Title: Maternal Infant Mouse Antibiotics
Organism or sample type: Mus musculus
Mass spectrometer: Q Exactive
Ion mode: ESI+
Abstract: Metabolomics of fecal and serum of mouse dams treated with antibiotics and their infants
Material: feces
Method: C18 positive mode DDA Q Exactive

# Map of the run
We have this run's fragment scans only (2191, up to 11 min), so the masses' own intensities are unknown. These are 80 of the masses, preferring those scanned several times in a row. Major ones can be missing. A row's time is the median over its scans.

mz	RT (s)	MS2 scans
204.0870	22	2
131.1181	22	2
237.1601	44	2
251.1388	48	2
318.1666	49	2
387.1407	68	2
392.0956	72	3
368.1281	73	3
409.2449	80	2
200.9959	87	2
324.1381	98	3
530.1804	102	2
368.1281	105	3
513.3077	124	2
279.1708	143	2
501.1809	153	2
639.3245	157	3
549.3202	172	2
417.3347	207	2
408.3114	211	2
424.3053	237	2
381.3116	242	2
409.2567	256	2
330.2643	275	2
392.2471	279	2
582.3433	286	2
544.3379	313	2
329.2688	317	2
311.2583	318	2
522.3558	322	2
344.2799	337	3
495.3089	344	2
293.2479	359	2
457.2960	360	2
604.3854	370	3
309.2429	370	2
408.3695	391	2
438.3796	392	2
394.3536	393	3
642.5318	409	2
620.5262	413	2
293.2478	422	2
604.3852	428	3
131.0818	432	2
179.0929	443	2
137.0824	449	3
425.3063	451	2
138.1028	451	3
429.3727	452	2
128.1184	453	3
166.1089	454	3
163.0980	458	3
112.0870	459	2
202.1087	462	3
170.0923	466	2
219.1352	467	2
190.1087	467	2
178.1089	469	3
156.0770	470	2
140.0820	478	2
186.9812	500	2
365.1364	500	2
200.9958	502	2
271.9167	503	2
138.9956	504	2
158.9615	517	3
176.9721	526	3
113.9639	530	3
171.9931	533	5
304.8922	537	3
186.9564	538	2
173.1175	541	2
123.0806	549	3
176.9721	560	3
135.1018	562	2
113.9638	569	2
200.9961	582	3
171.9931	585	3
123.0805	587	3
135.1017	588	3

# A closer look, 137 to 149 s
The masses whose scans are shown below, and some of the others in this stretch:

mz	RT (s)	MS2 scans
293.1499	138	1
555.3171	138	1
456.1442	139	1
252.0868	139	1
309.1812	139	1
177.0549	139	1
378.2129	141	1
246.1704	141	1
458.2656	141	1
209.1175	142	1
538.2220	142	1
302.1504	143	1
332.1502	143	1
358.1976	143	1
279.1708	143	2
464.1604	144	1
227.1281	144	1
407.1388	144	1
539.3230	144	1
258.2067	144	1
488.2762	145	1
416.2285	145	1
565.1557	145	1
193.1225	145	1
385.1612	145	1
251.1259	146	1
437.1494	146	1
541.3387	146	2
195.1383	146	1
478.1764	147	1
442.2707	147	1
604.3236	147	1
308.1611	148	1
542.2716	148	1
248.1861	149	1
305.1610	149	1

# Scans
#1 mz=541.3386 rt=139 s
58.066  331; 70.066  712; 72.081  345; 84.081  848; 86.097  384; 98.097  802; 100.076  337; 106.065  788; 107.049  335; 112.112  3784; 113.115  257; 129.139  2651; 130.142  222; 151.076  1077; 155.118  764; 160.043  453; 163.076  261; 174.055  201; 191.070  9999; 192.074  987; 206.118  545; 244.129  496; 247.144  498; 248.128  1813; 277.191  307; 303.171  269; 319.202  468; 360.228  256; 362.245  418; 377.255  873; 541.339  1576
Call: Ion C30H45N4O5+, likely [M+H]+ of C30H44N4O5; structure open. Confidence 0.90.
Fragment ions: 70.066 = C4H8N+ | 84.081 = C5H10N+ | 98.097 = C6H12N+ | 106.065 = C7H8N+ | 112.112 = C7H14N+ | 129.139 = C7H17N2+ | 151.076 = C9H11O2+ | 155.118 = C8H15N2O+ | 191.070 = C11H11O3+ | 206.118 = C12H16NO2+ | 244.129 = C10H18N3O4+ | 247.144 = C14H19N2O2+ | 248.128 = C14H18NO3+ | 319.202 = C18H27N2O3+ | 362.245 = C20H32N3O3+ | 377.255 = C20H33N4O3+ | 541.339 = precursor

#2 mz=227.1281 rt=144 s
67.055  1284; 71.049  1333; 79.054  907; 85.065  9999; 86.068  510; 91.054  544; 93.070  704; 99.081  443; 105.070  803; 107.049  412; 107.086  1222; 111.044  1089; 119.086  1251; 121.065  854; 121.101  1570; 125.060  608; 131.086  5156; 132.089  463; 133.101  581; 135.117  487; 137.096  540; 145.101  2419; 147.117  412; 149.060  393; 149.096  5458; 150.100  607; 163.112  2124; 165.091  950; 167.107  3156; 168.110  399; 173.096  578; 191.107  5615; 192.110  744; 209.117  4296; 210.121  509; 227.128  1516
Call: Tentative: 12-hydroxyjasmonic acid (C12H18O4, [M+H]+), C(=CCCO)CC1C(=O)CCC1CC(=O)O, or a close isomer. (Lipids and lipid-like molecules > Fatty Acyls).
Fragment ions: 67.055 = C5H7+ | 71.049 = C4H7O+ | 79.054 = C6H7+ | 85.065 = C5H9O+ | 93.070 = C7H9+ | 105.070 = C8H9+ | 111.044 = C6H7O2+ | 119.086 = C9H11+ | 125.060 = C7H9O2+ | 131.086 = C10H11+ | 137.096 = C9H13O+ loss of C3H6O3 | 145.101 = C11H13+ | 149.096 = C10H13O+ loss of C2H6O3 | 163.112 = C11H15O+ loss of CH2O2 + H2O | 165.091 = C10H13O2+ loss of C2H6O2 | 167.107 = C10H15O2+ loss of C2H4O2 | 173.096 = C12H13O+ loss of 3 H2O | 191.107 = C12H15O2+ loss of 2 H2O | 209.117 = C12H17O3+ loss of H2O | 227.128 = precursor

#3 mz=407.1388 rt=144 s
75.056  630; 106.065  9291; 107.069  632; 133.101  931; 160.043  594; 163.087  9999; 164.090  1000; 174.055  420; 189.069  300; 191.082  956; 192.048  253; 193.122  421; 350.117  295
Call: Tentatively CNC(=O)NC(C(=O)NC1C(=O)N2C1SC(C)(C)C2C(=O)O)c1ccccc1 or a related isomer (C18H22N4O5S, [M+H]+). Confidence 0.52. Likely class: Peptidomimetics.
Fragment ions: 75.056 = C2H7N2O+ | 106.065 = C7H8N+ | 133.101 = C10H13+ | 160.043 = C6H10NO2S+ | 163.087 = C9H11N2O+ | 174.055 = C10H8NO2+ | 191.082 = C10H11N2O2+ | 193.122 = C12H17O2+

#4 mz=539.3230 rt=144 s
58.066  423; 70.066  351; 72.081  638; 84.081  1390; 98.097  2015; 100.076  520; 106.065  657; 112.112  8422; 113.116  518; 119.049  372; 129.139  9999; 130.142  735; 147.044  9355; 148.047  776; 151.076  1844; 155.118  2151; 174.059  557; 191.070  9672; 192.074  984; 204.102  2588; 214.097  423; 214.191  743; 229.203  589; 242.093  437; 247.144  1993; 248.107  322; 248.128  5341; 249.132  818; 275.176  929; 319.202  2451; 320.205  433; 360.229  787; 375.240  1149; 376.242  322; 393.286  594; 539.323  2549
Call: Ion C30H43N4O5+, likely [M+H]+ of C30H42N4O5; structure open. Confidence 0.97.
Candidates for C30H42N4O5 [M+H]+, with the chance of each: COc1ccc(C=CC(=O)N2CCCCNCCCNC(c3ccc(O)cc3)CC(=O)NCCC2)cc1OC (in silico), p=13% | not listed, p=87%
Fragment ions: 58.066 = C3H8N+ | 72.081 = C4H10N+ | 84.081 = C5H10N+ | 98.097 = C6H12N+ | 100.076 = C5H10NO+ | 106.065 = C7H8N+ | 112.112 = C7H14N+ | 129.139 = C7H17N2+ | 147.044 = C9H7O2+ | 151.076 = C9H11O2+ | 155.118 = C8H15N2O+ | 191.070 = C11H11O3+ | 204.102 = C12H14NO2+ | 214.097 = C12H12N3O+ | 214.191 = C11H24N3O+ | 229.203 = C11H25N4O+ | 242.093 = C13H12N3O2+ | 247.144 = C14H19N2O2+ | 248.128 = C14H18NO3+ | 275.176 = C16H23N2O2+ | 319.202 = C18H27N2O3+ | 360.229 = C20H30N3O3+ | 375.240 = C20H31N4O3+ | 393.286 = C21H37N4O3+ | 539.323 = precursor

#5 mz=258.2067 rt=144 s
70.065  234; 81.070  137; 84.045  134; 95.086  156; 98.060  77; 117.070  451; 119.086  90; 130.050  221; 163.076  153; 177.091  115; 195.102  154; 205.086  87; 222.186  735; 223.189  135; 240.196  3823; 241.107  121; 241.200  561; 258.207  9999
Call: Ion C14H28NO3+, likely [M+H]+ of C14H27NO3; structure open. Confidence 0.86.
Candidates for C14H27NO3 [M+H]+, with the chance of each: CC1NC(CCCCCCCC(=O)O)CCC1O, p=15% | not listed, p=85%
Fragment ions: 70.065 = C4H8N+ | 95.086 = C7H11+ | 117.070 = C9H9+ | 130.050 = C5H8NO3+ | 222.186 = C14H24NO+ loss of 2 H2O | 240.196 = C14H26NO2+ loss of H2O | 258.207 = precursor

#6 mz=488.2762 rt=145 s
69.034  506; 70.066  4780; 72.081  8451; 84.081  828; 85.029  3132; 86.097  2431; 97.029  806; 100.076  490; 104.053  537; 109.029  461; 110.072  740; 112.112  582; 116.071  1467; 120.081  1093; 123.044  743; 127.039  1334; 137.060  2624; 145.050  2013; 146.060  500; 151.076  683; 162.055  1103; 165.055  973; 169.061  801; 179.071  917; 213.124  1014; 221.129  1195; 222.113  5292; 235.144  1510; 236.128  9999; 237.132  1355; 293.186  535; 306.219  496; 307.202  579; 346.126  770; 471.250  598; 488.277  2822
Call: Composition C26H38N3O6+; not identified further. Confidence 0.99.
Fragment ions: 69.034 = C4H5O+ | 70.066 = C4H8N+ | 72.081 = C4H10N+ | 84.081 = C5H10N+ | 85.029 = C4H5O2+ | 86.097 = C5H12N+ | 97.029 = C5H5O2+ | 100.076 = C5H10NO+ | 109.029 = C6H5O2+ | 110.072 = C5H8N3+ | 112.112 = C7H14N+ | 116.071 = C5H10NO2+ | 120.081 = C8H10N+ | 123.044 = C7H7O2+ | 127.039 = C6H7O3+ | 137.060 = C8H9O2+ | 145.050 = C6H9O4+ | 146.060 = C9H8NO+ | 151.076 = C9H11O2+ | 162.055 = C9H8NO2+ | 165.055 = C9H9O3+ | 169.061 = C7H9N2O3+ | 179.071 = C10H11O3+ | 213.124 = C10H17N2O3+ | 221.129 = C12H17N2O2+ | 222.113 = C12H16NO3+ | 235.144 = C13H19N2O2+ | 236.128 = C13H18NO3+ | 293.186 = C16H25N2O3+ | 306.219 = C17H28N3O2+ | 307.202 = C17H27N2O3+ | 471.250 = C26H35N2O6+ loss of NH3 | 488.277 = precursor

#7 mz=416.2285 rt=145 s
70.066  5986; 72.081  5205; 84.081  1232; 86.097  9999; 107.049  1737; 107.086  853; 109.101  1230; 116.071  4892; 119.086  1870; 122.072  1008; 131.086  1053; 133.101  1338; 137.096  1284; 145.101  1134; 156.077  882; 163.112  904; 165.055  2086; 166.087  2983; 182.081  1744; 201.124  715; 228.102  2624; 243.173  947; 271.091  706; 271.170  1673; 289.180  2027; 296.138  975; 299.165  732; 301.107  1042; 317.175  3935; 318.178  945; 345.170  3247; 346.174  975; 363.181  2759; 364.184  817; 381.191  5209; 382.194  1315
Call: Best ion formula, uncertain: C20H34NO8+. Confidence 0.78.
Fragment ions: 107.049 = C7H7O+ | 107.086 = C8H11+ | 109.101 = C8H13+ | 119.086 = C9H11+ | 131.086 = C10H11+ | 133.101 = C10H13+ | 137.096 = C9H13O+ | 145.101 = C11H13+ | 163.112 = C11H15O+ | 165.055 = C9H9O3+ | 166.087 = C9H12NO2+ | 182.081 = C9H12NO3+ | 228.102 = C14H14NO2+ | 271.170 = C18H23O2+ | 289.180 = C18H25O3+ | 299.165 = C19H23O3+ | 317.175 = C19H25O4+ | 345.170 = C20H25O5+ | 363.181 = C20H27O6+ loss of 2 H2O + NH3 | 381.191 = C20H29O7+ loss of H2O + NH3

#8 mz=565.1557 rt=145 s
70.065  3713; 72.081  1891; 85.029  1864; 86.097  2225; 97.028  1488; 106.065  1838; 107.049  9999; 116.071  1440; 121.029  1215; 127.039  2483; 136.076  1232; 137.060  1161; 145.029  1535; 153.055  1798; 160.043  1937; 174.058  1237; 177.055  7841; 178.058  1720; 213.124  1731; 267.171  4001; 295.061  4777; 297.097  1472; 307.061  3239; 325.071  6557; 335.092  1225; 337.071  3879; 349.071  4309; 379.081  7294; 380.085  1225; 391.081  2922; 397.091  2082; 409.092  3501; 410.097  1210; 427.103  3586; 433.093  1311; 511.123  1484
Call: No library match. No formula scored well. Small ions: 153.055 C8H9O3+, 137.060 C8H9O2+, 136.076 C8H10NO+, 127.039 C6H7O3+, 116.071 C5H10NO2+, 107.049 C7H7O+, 106.065 C7H8N+, 97.028 C5H5O2+, 86.097 C5H12N+, 85.029 C4H5O2+, 72.081 C4H10N+, 70.065 C4H8N+. Commonly read as 86.097 (leucine or isoleucine immonium), 70.065 (proline immonium), though other structures fit.

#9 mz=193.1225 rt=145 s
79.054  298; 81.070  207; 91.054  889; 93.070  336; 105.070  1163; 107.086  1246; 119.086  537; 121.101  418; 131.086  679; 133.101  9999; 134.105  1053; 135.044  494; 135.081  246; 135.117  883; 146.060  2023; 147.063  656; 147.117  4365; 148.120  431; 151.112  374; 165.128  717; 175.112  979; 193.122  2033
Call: Composition C12H17O2+; not identified further. Confidence 1.00.
Fragment ions: 91.054 = C7H7+ | 105.070 = C8H9+ loss of C4H8O2 | 107.086 = C8H11+ loss of C4H6O2 | 119.086 = C9H11+ loss of C3H6O2 | 121.101 = C9H13+ loss of C3H4O2 | 131.086 = C10H11+ loss of C2H6O2 | 133.101 = C10H13+ loss of C2H4O2 | 135.044 = C8H7O2+ loss of C4H10 | 135.117 = C10H15+ loss of C2H2O2 | 147.117 = C11H15+ loss of CH2O2 | 165.128 = C11H17O+ loss of CO | 175.112 = C12H15O+ loss of H2O | 193.122 = precursor

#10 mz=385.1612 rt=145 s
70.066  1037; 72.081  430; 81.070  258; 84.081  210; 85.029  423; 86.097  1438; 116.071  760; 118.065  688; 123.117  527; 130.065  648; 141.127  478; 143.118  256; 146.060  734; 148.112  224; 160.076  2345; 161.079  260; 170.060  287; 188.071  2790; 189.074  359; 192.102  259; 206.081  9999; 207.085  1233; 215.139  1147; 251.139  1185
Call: Ion C17H25N2O8+, likely [M+NH4]+ of C17H21NO8; structure open. Confidence 0.95. Likely class: Indoles and derivatives.
Candidates for C17H21NO8 [M+NH4]+, with the chance of each: O=C(O)C(Cc1c[nH]c2ccccc12)OC1OC(CO)C(O)C(O)C1O (in silico), p=12% | not listed, p=88%
Fragment ions: 70.066 = C4H8N+ | 72.081 = C4H10N+ | 85.029 = C4H5O2+ | 86.097 = C5H12N+ | 116.071 = C5H10NO2+ | 118.065 = C8H8N+ | 123.117 = C9H15+ | 130.065 = C9H8N+ | 141.127 = C9H17O+ | 146.060 = C9H8NO+ | 160.076 = C10H10NO+ | 188.071 = C11H10NO2+ | 206.081 = C11H12NO3+ | 215.139 = C10H19N2O3+ | 251.139 = C13H19N2O3+

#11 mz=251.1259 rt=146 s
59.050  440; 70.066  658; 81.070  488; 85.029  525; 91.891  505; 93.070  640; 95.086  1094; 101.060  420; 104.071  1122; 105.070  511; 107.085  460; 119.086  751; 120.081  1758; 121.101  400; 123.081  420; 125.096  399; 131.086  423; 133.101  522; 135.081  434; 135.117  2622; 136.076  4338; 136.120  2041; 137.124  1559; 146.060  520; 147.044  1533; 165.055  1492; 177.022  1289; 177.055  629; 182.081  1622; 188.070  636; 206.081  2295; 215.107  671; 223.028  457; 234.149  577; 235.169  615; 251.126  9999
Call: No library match. No formula scored well. Small ions: 135.117 C10H15+, 133.101 C10H13+, 125.096 C8H13O+, 123.081 C8H11O+, 121.101 C9H13+, 120.081 C8H10N+, 107.085 C8H11+, 105.070 C8H9+, 104.071 C4H10NO2+, 101.060 C5H9O2+, 95.086 C7H11+, 93.070 C7H9+, 85.029 C4H5O2+, 81.070 C6H9+, 70.066 C4H8N+, 59.050 C3H7O+. Commonly read as 120.081 (phenylalanine immonium), 70.066 (proline immonium), though other structures fit.

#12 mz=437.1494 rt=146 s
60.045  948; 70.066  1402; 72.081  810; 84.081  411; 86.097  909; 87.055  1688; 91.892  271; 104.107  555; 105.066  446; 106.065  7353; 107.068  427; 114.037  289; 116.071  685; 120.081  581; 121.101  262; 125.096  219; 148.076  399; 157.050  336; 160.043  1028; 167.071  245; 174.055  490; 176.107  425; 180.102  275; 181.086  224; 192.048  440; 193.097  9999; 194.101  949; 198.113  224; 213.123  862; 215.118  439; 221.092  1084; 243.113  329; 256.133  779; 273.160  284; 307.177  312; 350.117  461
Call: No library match. Ranked ion formulas (unconfirmed): C19H25N4O6S+, score 0.67. If right, neutral C19H24N4O6S, [M+H]+. Assuming C19H25N4O6S+: fragments: 350.117 C16H20N3O4S+, 221.092 C11H13N2O3+, 215.118 C13H15N2O+, 213.123 C10H17N2O3+, 193.097 C10H13N2O2+, 192.048 C10H10NOS+, 176.107 C11H14NO+, 174.055 C10H8NO2+, 160.043 C6H10NO2S+, 120.081 C8H10N+, 116.071 C5H10NO2+, 106.065 C7H8N+, 105.066 C3H9N2O2+, 104.107 C5H14NO+, 87.055 C3H7N2O+, 86.097 C5H12N+, 84.081 C5H10N+, 72.081 C4H10N+, 70.066 C4H8N+, 60.045 C2H6NO+.

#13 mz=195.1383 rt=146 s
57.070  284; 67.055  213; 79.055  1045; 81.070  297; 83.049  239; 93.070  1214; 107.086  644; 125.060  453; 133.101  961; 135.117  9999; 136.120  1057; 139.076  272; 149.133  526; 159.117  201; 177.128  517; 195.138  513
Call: Composition C12H19O2+; not identified further. Confidence 1.00.
Fragment ions: 79.055 = C6H7+ | 93.070 = C7H9+ | 107.086 = C8H11+ loss of C4H8O2 | 125.060 = C7H9O2+ loss of C5H10 | 133.101 = C10H13+ loss of C2H6O2 | 135.117 = C10H15+ loss of C2H4O2 | 149.133 = C11H17+ loss of CH2O2 | 177.128 = C12H17O+ loss of H2O | 195.138 = precursor

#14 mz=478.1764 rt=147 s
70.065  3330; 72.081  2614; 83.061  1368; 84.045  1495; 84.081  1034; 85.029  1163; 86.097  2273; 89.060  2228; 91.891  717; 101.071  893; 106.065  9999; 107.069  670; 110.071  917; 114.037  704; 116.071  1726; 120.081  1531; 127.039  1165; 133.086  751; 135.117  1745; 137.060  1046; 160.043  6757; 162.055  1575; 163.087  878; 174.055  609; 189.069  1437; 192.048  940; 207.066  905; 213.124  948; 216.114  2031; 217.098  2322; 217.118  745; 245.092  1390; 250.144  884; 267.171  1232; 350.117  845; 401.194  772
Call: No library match. Ranked ion formulas (unconfirmed): C21H28N5O6S+, score 0.51. If right, neutral C21H27N5O6S, [M+H]+. Assuming C21H28N5O6S+: assigned product ions: 350.117 C16H20N3O4S+, 267.171 C14H23N2O3+, 250.144 C14H20NO3+, 217.098 C12H13N2O2+, 216.114 C12H14N3O+, 213.124 C10H17N2O3+, 207.066 C11H11O4+, 192.048 C10H10NOS+, 189.069 C7H13N2O2S+, 174.055 C10H8NO2+, 163.087 C9H11N2O+, 162.055 C9H8NO2+, 160.043 C6H10NO2S+, 137.060 C8H9O2+, 135.117 C10H15+, 127.039 C6H7O3+, 120.081 C8H10N+, 116.071 C5H10NO2+, 114.037 C5H8NS+, 110.071 C5H8N3+, 106.065 C7H8N+, 101.071 C4H9N2O+, 86.097 C5H12N+, 85.029 C4H5O2+, 84.081 C5H10N+, 84.045 C4H6NO+, 83.061 C4H7N2+, 72.081 C4H10N+, 70.065 C4H8N+.

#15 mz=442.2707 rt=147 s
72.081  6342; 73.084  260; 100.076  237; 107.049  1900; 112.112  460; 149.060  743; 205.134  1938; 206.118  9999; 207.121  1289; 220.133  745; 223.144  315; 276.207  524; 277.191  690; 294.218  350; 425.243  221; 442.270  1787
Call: Composition C25H36N3O4+; not identified further. Confidence 0.99. Likely class: Phenols.
Fragment ions: 72.081 = C4H10N+ | 107.049 = C7H7O+ | 112.112 = C7H14N+ | 149.060 = C9H9O2+ | 205.134 = C12H17N2O+ | 206.118 = C12H16NO2+ | 220.133 = C13H18NO2+ | 276.207 = C16H26N3O+ | 277.191 = C16H25N2O2+ | 442.270 = precursor

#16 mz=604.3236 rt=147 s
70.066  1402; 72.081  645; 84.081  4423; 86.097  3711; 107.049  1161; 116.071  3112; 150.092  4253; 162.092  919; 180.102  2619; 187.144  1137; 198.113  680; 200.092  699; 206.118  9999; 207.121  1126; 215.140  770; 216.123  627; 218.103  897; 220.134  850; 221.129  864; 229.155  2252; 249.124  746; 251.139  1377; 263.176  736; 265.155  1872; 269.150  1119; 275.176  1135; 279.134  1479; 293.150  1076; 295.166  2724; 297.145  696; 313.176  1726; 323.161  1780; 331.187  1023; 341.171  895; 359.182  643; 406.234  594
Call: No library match. Ranked ion formulas (unconfirmed): C31H46N3O9+, score 0.44. Small ions: 150.092 C9H12NO+, 116.071 C5H10NO2+, 107.049 C7H7O+, 86.097 C5H12N+, 84.081 C5H10N+, 72.081 C4H10N+, 70.066 C4H8N+. Commonly read as 86.097 (leucine or isoleucine immonium), 84.081 (lysine or pipecolate immonium), though other structures fit.

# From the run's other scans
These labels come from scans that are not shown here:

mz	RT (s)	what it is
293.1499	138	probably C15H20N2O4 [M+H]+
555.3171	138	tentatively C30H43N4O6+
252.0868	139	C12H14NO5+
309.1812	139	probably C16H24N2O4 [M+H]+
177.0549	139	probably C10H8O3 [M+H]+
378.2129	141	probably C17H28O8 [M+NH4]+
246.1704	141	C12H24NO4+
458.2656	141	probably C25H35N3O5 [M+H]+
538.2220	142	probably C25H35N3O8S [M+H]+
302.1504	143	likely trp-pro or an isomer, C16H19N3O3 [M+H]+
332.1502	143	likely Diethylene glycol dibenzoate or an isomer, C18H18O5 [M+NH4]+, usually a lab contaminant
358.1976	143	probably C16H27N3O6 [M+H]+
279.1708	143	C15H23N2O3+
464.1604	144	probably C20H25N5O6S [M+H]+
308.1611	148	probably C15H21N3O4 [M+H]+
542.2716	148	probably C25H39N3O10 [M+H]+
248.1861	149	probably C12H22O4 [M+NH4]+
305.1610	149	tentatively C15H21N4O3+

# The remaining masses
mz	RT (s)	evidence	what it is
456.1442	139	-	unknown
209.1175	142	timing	probably [M+H-H2O]+ of the molecule that gives 227.1281 (tentatively 12-hydroxyjasmonic acid or an isomer)
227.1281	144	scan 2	tentatively 12-hydroxyjasmonic acid or an isomer, C12H18O4 [M+H]+
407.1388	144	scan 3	tentatively CNC(=O)NC(C(=O)NC1C(=O)N2C1SC(C)(C)C2C(=O)O)c1ccccc1 or an isomer, C18H22N4O5S [M+H]+
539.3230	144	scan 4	probably C30H42N4O5 [M+H]+
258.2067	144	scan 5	probably C14H27NO3 [M+H]+
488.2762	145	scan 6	C26H38N3O6+
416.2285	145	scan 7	tentatively C20H34NO8+
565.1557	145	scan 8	unknown
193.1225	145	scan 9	C12H17O2+
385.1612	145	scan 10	probably C17H21NO8 [M+NH4]+
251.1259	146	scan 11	unknown
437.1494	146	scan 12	unknown
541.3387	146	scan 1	probably C30H44N4O5 [M+H]+
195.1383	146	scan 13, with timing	probably [M+H-2H2O]+ of the molecule that gives 248.1861 (C12H22O4)
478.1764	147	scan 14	unknown
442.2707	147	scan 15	C25H36N3O4+
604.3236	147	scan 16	unknown

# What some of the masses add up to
- At 144 s, 2 masses probably come from one molecule, tentatively 12-hydroxyjasmonic acid or an isomer (C12H18O4): 227.1281 [M+H]+ and 209.1175 [M+H-H2O]+.
- At 149 s, 2 masses probably come from one molecule, C12H22O4: 248.1861 [M+NH4]+ and 195.1383 [M+H-2H2O]+.